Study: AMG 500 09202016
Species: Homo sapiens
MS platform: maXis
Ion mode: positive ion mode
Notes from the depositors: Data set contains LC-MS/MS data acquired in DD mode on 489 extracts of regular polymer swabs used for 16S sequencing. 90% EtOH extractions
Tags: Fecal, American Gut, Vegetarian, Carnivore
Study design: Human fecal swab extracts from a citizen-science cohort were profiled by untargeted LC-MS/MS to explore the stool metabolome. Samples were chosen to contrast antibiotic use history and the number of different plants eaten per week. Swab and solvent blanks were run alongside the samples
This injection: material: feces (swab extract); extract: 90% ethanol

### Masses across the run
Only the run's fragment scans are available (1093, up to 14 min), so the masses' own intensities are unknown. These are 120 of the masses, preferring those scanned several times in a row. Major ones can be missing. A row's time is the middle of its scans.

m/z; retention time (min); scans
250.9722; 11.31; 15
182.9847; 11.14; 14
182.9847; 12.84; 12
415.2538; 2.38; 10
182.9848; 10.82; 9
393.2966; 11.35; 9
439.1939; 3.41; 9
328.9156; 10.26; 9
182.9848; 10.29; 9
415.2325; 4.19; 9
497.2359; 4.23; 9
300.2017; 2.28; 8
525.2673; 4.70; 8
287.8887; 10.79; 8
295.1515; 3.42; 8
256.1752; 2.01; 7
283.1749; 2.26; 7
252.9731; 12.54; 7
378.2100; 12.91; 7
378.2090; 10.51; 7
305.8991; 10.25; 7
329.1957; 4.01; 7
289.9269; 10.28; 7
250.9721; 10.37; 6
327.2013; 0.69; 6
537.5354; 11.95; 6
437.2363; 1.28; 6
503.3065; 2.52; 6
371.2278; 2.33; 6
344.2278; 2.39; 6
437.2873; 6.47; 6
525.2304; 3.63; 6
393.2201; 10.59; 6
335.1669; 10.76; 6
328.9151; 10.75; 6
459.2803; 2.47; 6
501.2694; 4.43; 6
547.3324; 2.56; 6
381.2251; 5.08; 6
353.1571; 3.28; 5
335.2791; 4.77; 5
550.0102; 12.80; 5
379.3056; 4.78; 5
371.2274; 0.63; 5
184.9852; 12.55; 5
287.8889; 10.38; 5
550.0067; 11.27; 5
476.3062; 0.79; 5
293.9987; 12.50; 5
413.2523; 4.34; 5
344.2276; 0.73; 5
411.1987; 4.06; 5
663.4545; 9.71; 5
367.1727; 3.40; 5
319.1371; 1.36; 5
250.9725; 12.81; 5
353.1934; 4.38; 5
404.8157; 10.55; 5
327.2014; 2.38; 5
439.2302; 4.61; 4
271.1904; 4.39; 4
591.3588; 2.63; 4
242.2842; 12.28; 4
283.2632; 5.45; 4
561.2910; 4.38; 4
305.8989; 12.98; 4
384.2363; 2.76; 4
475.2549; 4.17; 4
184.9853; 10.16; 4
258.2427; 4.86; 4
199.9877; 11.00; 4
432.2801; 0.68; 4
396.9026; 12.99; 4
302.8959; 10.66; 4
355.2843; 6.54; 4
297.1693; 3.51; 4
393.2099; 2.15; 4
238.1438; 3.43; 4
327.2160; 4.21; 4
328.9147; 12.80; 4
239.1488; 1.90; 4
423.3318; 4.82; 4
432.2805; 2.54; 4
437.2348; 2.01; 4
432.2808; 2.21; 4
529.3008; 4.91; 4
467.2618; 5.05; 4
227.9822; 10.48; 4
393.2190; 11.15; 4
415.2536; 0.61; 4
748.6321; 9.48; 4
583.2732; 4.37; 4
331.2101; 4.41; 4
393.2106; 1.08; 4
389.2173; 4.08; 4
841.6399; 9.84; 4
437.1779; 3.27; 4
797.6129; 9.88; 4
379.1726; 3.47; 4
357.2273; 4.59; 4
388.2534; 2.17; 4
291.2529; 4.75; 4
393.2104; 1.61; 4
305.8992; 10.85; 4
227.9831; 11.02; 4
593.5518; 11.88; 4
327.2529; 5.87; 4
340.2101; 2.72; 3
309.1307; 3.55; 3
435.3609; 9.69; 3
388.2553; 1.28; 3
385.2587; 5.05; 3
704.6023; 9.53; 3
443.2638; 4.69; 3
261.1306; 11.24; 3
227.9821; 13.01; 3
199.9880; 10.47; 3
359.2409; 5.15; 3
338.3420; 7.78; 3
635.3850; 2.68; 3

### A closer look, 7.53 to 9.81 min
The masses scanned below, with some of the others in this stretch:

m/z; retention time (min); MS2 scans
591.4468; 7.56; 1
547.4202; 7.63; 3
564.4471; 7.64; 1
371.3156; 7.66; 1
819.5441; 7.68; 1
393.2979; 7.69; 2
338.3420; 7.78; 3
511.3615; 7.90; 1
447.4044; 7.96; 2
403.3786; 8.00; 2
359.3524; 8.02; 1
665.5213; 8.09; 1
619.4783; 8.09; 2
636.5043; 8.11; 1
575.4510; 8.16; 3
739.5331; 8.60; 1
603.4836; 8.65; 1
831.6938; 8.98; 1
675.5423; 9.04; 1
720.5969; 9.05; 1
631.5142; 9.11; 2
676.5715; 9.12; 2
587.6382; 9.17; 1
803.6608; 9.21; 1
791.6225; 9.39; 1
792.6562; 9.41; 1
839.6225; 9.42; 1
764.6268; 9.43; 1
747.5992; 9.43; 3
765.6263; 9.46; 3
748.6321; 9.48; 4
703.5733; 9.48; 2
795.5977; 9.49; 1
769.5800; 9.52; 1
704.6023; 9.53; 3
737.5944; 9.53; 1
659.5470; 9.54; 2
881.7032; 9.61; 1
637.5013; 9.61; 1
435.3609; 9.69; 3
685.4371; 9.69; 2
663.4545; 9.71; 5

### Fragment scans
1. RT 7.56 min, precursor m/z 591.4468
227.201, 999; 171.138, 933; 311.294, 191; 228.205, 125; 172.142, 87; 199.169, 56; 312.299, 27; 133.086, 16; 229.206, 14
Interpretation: Likely CCCCCCCCCCCC(=O)OCCOCCOCCOCCOCCOCCOC(=O)CCCCCCC or a close isomer (C32H62O9, [M+H]+).
Fragment ions: 311.294 C20H39O2+ | 227.201 C14H27O2+ | 199.169 C12H23O2+ | 171.138 C10H19O2+

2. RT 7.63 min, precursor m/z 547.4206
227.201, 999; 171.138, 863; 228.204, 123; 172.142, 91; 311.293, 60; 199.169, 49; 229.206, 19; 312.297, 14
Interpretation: Tentatively CCCCCCCCCCCC(=O)OCCOCCOCCOCCOCCOC(=O)CCCCCCC or a related isomer (C30H58O8, [M+H]+).
Fragment ions: 311.293 C20H39O2+ | 227.201 C14H27O2+ | 199.169 C12H23O2+ | 171.138 C10H19O2+

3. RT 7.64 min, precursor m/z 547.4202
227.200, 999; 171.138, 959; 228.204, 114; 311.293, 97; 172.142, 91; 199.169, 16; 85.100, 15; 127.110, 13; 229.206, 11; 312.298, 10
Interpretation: Tentatively CCCCCCCCCCCC(=O)OCCOCCOCCOCCOCCOC(=O)CCCCCCC or a related isomer (C30H58O8, [M+H]+). Class: Glycerolipids.
Fragment ions: 311.293 C20H39O2+ | 227.200 C14H27O2+ | 171.138 C10H19O2+

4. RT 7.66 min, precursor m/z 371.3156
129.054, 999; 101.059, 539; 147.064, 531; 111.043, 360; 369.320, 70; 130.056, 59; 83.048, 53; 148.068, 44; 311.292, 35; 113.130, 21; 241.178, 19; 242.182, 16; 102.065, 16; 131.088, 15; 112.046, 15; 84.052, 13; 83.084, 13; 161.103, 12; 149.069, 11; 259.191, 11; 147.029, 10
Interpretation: [M+H]+ of C22H42O4. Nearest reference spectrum Di(2-ethylhexyl) adipate, CCCCC(CC)COC(=O)CCCCC(=O)OCC(CC)CCCC; the fit is partial, so an isomer is as likely.
Fragment ions: 259.191 C14H27O4+ | 241.178 C14H25O3+ | 147.064 C6H11O4+ | 129.054 C6H9O3+ | 111.043 C6H7O2+ | 101.059 C5H9O2+ | 83.048 C5H7O+

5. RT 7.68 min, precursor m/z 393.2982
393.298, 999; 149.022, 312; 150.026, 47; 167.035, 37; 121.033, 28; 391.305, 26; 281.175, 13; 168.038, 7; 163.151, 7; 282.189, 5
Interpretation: Elutes with scan 4, and together they fit one molecule, C22H42O4, as [M+H]+ there and [M+Na]+ here. That would make the ion C22H42NaO4+.

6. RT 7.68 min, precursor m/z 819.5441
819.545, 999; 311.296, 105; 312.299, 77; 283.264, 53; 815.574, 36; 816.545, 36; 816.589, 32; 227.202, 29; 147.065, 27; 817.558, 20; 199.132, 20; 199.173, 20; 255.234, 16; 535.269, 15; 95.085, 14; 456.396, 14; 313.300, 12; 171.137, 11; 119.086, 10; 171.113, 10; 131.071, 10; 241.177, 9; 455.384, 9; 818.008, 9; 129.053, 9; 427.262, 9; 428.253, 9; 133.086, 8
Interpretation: Low-mass fragments fit 131.071 C6H11O3+, 119.086 C9H11+, 95.085 C7H11+.

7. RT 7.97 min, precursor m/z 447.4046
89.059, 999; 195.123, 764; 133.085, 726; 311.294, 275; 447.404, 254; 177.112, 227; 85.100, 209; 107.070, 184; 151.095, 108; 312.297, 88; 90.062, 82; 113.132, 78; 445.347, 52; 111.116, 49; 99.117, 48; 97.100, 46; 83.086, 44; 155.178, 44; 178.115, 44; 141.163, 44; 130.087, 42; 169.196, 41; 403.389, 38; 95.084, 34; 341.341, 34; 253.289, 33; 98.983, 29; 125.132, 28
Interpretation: Tentatively 2-[2-[2-(2-octadecoxyethoxy)ethoxy]ethoxy]ethanol, CCCCCCCCCCCCCCCCCCOCCOCCOCCOCCO or a related isomer (C26H54O5, [M+H]+).
Fragment ions: 447.404 C26H55O5+ (precursor) | 195.123 C8H19O5+ | 151.095 C6H15O4+ | 141.163 C10H21+ | 113.132 C8H17+ | 111.116 C8H15+ | 107.070 C4H11O3+ | 99.117 C7H15+ | 97.100 C7H13+ | 85.100 C6H13+ | 83.086 C6H11+

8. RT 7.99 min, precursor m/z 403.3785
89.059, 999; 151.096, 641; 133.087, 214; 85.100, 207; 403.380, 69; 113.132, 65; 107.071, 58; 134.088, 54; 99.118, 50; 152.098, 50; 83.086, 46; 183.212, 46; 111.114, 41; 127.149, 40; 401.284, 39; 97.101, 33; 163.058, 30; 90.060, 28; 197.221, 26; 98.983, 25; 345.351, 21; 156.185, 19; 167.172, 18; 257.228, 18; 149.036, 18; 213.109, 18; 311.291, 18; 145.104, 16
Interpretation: Best ion formula, uncertain: C24H51O4+. A better scan would help confirm this.
Fragment ions: 403.380 C24H51O4+ (precursor) | 151.096 C6H15O4+ | 113.132 C8H17+ | 107.071 C4H11O3+ | 83.086 C6H11+
Possible structures for C24H50O4 [M+H]+ (probability): 2-[2-(2-octadecoxyethoxy)ethoxy]ethanol, CCCCCCCCCCCCCCCCCCOCCOCCOCCO: 0.41 | other: 0.59

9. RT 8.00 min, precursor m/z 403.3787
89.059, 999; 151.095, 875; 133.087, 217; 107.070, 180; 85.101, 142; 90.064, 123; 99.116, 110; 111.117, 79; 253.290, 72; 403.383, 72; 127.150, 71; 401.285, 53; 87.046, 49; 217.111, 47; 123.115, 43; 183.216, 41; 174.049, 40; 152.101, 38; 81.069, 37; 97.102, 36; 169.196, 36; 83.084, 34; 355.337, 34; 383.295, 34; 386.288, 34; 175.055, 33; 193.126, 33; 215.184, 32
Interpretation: Tentatively 2-[2-(2-octadecoxyethoxy)ethoxy]ethanol, CCCCCCCCCCCCCCCCCCOCCOCCOCCO or a related isomer (C24H50O4, [M+H]+).
Fragment ions: 253.290 C18H37+ | 151.095 C6H15O4+ | 111.117 C8H15+ | 107.070 C4H11O3+ | 85.101 C6H13+

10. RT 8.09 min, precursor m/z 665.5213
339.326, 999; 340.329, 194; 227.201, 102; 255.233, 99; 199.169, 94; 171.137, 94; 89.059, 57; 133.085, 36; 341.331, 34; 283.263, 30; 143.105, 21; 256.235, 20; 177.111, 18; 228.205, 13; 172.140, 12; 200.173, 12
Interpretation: Best ion formula, uncertain: C36H73O10+.
Fragment ions: 339.326 C22H43O2+ | 255.233 C16H31O2+ | 227.201 C14H27O2+ | 199.169 C12H23O2+ | 171.137 C10H19O2+

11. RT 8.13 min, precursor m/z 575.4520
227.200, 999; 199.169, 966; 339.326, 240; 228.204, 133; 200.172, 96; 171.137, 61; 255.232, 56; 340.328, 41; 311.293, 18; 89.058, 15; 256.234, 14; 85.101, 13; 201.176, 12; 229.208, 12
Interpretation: Likely CCCCCCCCCCCC(=O)OCCOCCOCCOCCOCCOC(=O)CCCCCCCCC or a close isomer (C32H62O8, [M+H]+). Class: Glycerolipids.
Fragment ions: 339.326 C22H43O2+ | 255.232 C16H31O2+ | 227.200 C14H27O2+ | 199.169 C12H23O2+ | 171.137 C10H19O2+

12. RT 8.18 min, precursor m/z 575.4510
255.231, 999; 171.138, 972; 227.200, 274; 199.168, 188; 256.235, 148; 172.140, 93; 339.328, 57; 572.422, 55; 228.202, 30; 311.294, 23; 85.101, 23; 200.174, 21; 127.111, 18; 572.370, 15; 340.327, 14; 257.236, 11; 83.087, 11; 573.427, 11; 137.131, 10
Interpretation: Best ion formula, uncertain: C32H63O8+.
Fragment ions: 339.328 C22H43O2+ | 255.231 C16H31O2+ | 227.200 C14H27O2+ | 199.168 C12H23O2+ | 171.138 C10H19O2+
Possible structures for C32H62O8 [M+H]+ (probability): CCCCCCCCCCCCCC(=O)OCCOCCOCCOCCOCCOC(=O)CCCCCCC (in silico): 0.16 | other: 0.84

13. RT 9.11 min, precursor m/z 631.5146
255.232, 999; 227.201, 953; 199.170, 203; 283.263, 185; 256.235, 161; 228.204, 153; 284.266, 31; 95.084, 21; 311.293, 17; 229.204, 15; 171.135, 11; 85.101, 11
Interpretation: Candidate ion formulas, none certain: C36H71O8+, score 0.67. Top candidate: [M+H]+ of C36H70O8. Assuming C36H71O8+: peaks explained: 283.263 C18H35O2+, 255.232 C16H31O2+, 227.201 C14H27O2+, 199.170 C12H23O2+.

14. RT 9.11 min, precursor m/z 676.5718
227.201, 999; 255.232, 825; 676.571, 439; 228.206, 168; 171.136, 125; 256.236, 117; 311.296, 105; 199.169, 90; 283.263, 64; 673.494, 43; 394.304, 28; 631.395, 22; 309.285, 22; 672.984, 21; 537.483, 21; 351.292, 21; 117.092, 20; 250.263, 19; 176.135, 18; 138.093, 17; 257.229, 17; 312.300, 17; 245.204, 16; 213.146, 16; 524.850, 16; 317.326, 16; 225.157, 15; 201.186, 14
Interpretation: Tentatively CCCCCCCCCCCCCCCC(=O)OCCOCCOCCOCCOCCOC(=O)CCCCCCCCCCC or a related isomer (C38H74O8, [M+NH4]+). A better scan would help confirm this.
Fragment ions: 676.571 C38H78NO8+ (precursor) | 311.296 C20H39O2+ | 283.263 C18H35O2+ | 255.232 C16H31O2+ | 227.201 C14H27O2+ | 199.169 C12H23O2+

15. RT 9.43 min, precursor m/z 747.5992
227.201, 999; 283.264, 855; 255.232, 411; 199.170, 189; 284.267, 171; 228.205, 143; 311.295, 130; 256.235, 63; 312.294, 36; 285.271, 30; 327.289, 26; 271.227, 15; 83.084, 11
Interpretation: Likely CCCCCCCCCCCCCCCC(=O)OCCOCCOCCOCCOCCOCCOCCOC(=O)CCCCCCCCCCC or a close isomer (C42H82O10, [M+H]+).
Fragment ions: 311.295 C20H39O2+ | 283.264 C18H35O2+ | 255.232 C16H31O2+ | 227.201 C14H27O2+

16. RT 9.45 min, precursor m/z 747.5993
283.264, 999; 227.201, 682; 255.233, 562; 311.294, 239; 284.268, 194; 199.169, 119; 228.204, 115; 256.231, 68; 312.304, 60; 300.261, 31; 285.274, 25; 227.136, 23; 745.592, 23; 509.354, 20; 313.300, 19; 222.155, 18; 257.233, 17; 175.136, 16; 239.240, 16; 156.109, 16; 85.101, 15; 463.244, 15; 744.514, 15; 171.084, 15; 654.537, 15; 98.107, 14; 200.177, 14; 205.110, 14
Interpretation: Likely CCCCCCCCCCCCCCCC(=O)OCCOCCOCCOCCOCCOCCOCCOC(=O)CCCCCCCCCCC or a close isomer (C42H82O10, [M+H]+).
Fragment ions: 311.294 C20H39O2+ | 283.264 C18H35O2+ | 255.233 C16H31O2+ | 227.201 C14H27O2+ | 199.169 C12H23O2+

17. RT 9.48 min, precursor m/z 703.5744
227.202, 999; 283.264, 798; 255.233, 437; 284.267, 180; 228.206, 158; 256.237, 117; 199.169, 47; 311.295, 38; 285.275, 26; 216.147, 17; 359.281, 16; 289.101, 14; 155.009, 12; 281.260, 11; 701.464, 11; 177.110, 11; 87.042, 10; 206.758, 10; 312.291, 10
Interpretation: Likely CCCCCCCCCCCCCCCC(=O)OCCOCCOCCOCCOCCOCCOC(=O)CCCCCCCCCCC or a close isomer (C40H78O9, [M+H]+).
Fragment ions: 283.264 C18H35O2+ | 255.233 C16H31O2+ | 227.202 C14H27O2+ | 199.169 C12H23O2+

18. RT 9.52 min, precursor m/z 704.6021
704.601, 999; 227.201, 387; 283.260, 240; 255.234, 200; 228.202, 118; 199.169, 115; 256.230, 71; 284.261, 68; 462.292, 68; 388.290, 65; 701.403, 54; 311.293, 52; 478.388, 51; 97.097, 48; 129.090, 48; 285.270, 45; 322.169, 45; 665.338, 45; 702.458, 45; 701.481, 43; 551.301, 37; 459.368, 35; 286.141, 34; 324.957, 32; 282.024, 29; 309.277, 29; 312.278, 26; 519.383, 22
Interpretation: Best ion formula, uncertain: C40H82NO8+.

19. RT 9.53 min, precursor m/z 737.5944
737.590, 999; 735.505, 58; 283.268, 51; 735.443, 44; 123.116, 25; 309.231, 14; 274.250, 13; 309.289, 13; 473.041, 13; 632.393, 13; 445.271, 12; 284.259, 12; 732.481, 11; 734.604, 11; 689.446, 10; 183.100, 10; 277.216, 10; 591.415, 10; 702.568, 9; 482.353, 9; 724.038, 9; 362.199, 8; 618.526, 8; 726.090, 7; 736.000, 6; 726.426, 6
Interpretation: Best ion formula, uncertain: C44H81O8+. A better scan would help confirm this.

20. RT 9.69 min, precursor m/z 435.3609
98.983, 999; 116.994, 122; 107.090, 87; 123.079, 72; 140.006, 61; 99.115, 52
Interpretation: Best ion formula, uncertain: C24H52O4P+. A better scan would help confirm this. Some main peaks are unassigned, so the spectrum may be mixed.

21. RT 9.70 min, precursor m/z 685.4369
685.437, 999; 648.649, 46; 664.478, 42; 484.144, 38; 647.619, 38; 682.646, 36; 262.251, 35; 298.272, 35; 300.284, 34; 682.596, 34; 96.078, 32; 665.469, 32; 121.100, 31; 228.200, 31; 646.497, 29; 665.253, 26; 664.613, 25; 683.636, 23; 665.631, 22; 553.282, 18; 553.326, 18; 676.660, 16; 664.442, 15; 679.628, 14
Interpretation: Best ion formula, uncertain: C42H63NaO4P+. Another ion of the same compound would help confirm this.

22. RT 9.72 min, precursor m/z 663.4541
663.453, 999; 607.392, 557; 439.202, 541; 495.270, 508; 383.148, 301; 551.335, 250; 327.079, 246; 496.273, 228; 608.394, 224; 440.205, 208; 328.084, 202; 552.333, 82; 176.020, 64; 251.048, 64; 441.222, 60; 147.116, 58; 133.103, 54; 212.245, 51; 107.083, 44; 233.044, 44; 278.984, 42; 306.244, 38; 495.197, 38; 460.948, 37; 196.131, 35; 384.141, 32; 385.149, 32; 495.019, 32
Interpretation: Tentatively Tris(2,4-di-tert-butylphenyl)phosphate, CC(C)(C)c1ccc(OP(=O)(Oc2ccc(C(C)(C)C)cc2C(C)(C)C)Oc2ccc(C(C)(C)C)cc2C(C)(C)C)c(C(C)(C)C)c1 or a related isomer (C42H63O4P, [M+H]+). A better scan would help confirm this.
Fragment ions: 663.453 C42H64O4P+ (precursor) | 607.392 C38H56O4P+ (C4H8 lost) | 552.333 C34H49O4P+• | 439.202 C26H32O4P+ | 328.084 C18H17O4P+• | 147.116 C11H15+
Possible structures for C42H63O4P [M+H]+ (probability): Tris(2,4-di-tert-butylphenyl)phosphate, CC(C)(C)c1ccc(OP(=O)(Oc2ccc(C(C)(C)C)cc2C(C)(C)C)Oc2ccc(C(C)(C)C)cc2C(C)(C)C)c(C(C)(C)C)c1: 0.26 | other: 0.74

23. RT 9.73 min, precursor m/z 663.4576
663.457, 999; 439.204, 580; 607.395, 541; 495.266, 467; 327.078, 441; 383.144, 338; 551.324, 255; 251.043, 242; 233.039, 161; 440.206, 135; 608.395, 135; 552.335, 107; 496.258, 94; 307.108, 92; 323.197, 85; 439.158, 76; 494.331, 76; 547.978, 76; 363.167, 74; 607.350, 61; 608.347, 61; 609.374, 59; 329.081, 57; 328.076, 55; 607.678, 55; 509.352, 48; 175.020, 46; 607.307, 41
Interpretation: [M+H]+ of C42H63O4P, probably Tris(2,4-di-tert-butylphenyl)phosphate, CC(C)(C)c1ccc(OP(=O)(Oc2ccc(C(C)(C)C)cc2C(C)(C)C)Oc2ccc(C(C)(C)C)cc2C(C)(C)C)c(C(C)(C)C)c1.
Fragment ions: 663.457 C42H64O4P+ (precursor) | 552.335 C34H49O4P+• | 551.324 C34H48O4P+ | 495.266 C30H40O4P+ | 439.204 C26H32O4P+ | 307.108 C16H20O4P+
Possible structures for C42H63O4P [M+H]+ (probability): Tris(2,4-di-tert-butylphenyl)phosphate, CC(C)(C)c1ccc(OP(=O)(Oc2ccc(C(C)(C)C)cc2C(C)(C)C)Oc2ccc(C(C)(C)C)cc2C(C)(C)C)c(C(C)(C)C)c1: 0.80 | other: 0.20

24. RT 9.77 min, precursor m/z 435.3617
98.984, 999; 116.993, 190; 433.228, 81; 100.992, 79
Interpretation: Tentatively Tris(2-ethylhexyl)phosphate, CCCCC(CC)COP(=O)(OCC(CC)CCCC)OCC(CC)CCCC or a related isomer (C24H51O4P, [M+H]+).
Fragment ions: 98.984 H4O4P+
Possible structures for C24H51O4P [M+H]+ (probability): Tris(2-ethylhexyl)phosphate, CCCCC(CC)COP(=O)(OCC(CC)CCCC)OCC(CC)CCCC: 0.48 | other: 0.52

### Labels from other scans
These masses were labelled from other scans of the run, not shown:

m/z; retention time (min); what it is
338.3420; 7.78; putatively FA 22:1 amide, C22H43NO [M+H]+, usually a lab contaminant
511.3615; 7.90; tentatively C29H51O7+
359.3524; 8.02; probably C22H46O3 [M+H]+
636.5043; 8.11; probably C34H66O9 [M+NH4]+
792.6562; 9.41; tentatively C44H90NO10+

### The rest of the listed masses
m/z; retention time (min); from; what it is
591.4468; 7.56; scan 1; likely CCCCCCCCCCCC(=O)OCCOCCOCCOCCOCCOCCOC(=O)CCCCCCC or an isomer, C32H62O9 [M+H]+, usually a lab contaminant
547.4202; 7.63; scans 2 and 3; tentatively CCCCCCCCCCCC(=O)OCCOCCOCCOCCOCCOC(=O)CCCCCCC or an isomer, C30H58O8 [M+H]+, usually a lab contaminant
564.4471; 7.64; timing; probably [M+NH4]+ of the molecule that gives 547.4202 (tentatively CCCCCCCCCCCC(=O)OCCOCCOCCOCCOCCOC(=O)CCCCCCC or an isomer), usually a lab contaminant
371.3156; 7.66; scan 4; tentatively Di(2-ethylhexyl) adipate or an isomer, C22H42O4 [M+H]+, usually a lab contaminant
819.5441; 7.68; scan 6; unknown
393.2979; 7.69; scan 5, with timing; probably [M+Na]+ of the molecule that gives 371.3156 (tentatively Di(2-ethylhexyl) adipate or an isomer), usually a lab contaminant
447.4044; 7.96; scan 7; tentatively 2-[2-[2-(2-octadecoxyethoxy)ethoxy]ethoxy]ethanol or an isomer, C26H54O5 [M+H]+, usually a lab contaminant
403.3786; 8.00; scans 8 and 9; tentatively 2-[2-(2-octadecoxyethoxy)ethoxy]ethanol or an isomer, C24H50O4 [M+H]+, usually a lab contaminant
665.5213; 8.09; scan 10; tentatively C36H73O10+
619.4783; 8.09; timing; probably [M+H]+ of the molecule that gives 636.5043 (C34H66O9)
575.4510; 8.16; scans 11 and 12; likely CCCCCCCCCCCC(=O)OCCOCCOCCOCCOCCOC(=O)CCCCCCCCC or an isomer, C32H62O8 [M+H]+, usually a lab contaminant
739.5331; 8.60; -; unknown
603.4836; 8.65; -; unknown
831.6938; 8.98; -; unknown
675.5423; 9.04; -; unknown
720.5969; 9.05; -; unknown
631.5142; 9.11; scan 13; unknown
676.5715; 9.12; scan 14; tentatively CCCCCCCCCCCCCCCC(=O)OCCOCCOCCOCCOCCOC(=O)CCCCCCCCCCC or an isomer, C38H74O8 [M+NH4]+, usually a lab contaminant
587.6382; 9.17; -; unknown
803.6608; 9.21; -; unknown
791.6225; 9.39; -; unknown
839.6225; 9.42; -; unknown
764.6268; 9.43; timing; probably [M+NH4]+ of the molecule that gives 747.5992 (C42H82O10), usually a lab contaminant
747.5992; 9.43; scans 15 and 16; likely CCCCCCCCCCCCCCCC(=O)OCCOCCOCCOCCOCCOCCOCCOC(=O)CCCCCCCCCCC or an isomer, C42H82O10 [M+H]+, usually a lab contaminant
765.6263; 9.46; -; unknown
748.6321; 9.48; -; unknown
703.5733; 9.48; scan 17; likely CCCCCCCCCCCCCCCC(=O)OCCOCCOCCOCCOCCOCCOC(=O)CCCCCCCCCCC or an isomer, C40H78O9 [M+H]+, usually a lab contaminant
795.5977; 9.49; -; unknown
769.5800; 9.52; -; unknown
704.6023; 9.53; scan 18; tentatively C40H82NO8+
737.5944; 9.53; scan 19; tentatively C44H81O8+
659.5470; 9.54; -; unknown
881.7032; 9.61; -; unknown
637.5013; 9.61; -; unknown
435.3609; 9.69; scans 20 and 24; tentatively Tris(2-ethylhexyl)phosphate or an isomer, C24H51O4P [M+H]+, usually a lab contaminant
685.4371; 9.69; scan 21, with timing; probably [M+Na]+ of the molecule that gives 663.4545 (likely Tris(2,4-di-tert-butylphenyl)phosphate), usually a lab contaminant
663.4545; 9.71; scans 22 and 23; likely Tris(2,4-di-tert-butylphenyl)phosphate, C42H63O4P [M+H]+, usually a lab contaminant

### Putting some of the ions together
- At 7.63 min, 2 masses probably come from one molecule, tentatively CCCCCCCCCCCC(=O)OCCOCCOCCOCCOCCOC(=O)CCCCCCC or an isomer (C30H58O8), usually a lab contaminant: 547.4202 [M+H]+ and 564.4471 [M+NH4]+.
- At 7.66 min, 2 masses probably come from one molecule, tentatively Di(2-ethylhexyl) adipate or an isomer (C22H42O4), usually a lab contaminant: 371.3156 [M+H]+ and 393.2979 [M+Na]+.
- At 8.11 min, 2 masses probably come from one molecule, C34H66O9: 636.5043 [M+NH4]+ and 619.4783 [M+H]+.
- At 9.43 min, 2 masses probably come from one molecule, likely CCCCCCCCCCCCCCCC(=O)OCCOCCOCCOCCOCCOCCOCCOC(=O)CCCCCCCCCCC or an isomer (C42H82O10), usually a lab contaminant: 747.5992 [M+H]+ and 764.6268 [M+NH4]+.
- At 9.71 min, 2 masses probably come from one molecule, likely Tris(2,4-di-tert-butylphenyl)phosphate (C42H63O4P), usually a lab contaminant: 663.4545 [M+H]+ and 685.4371 [M+Na]+.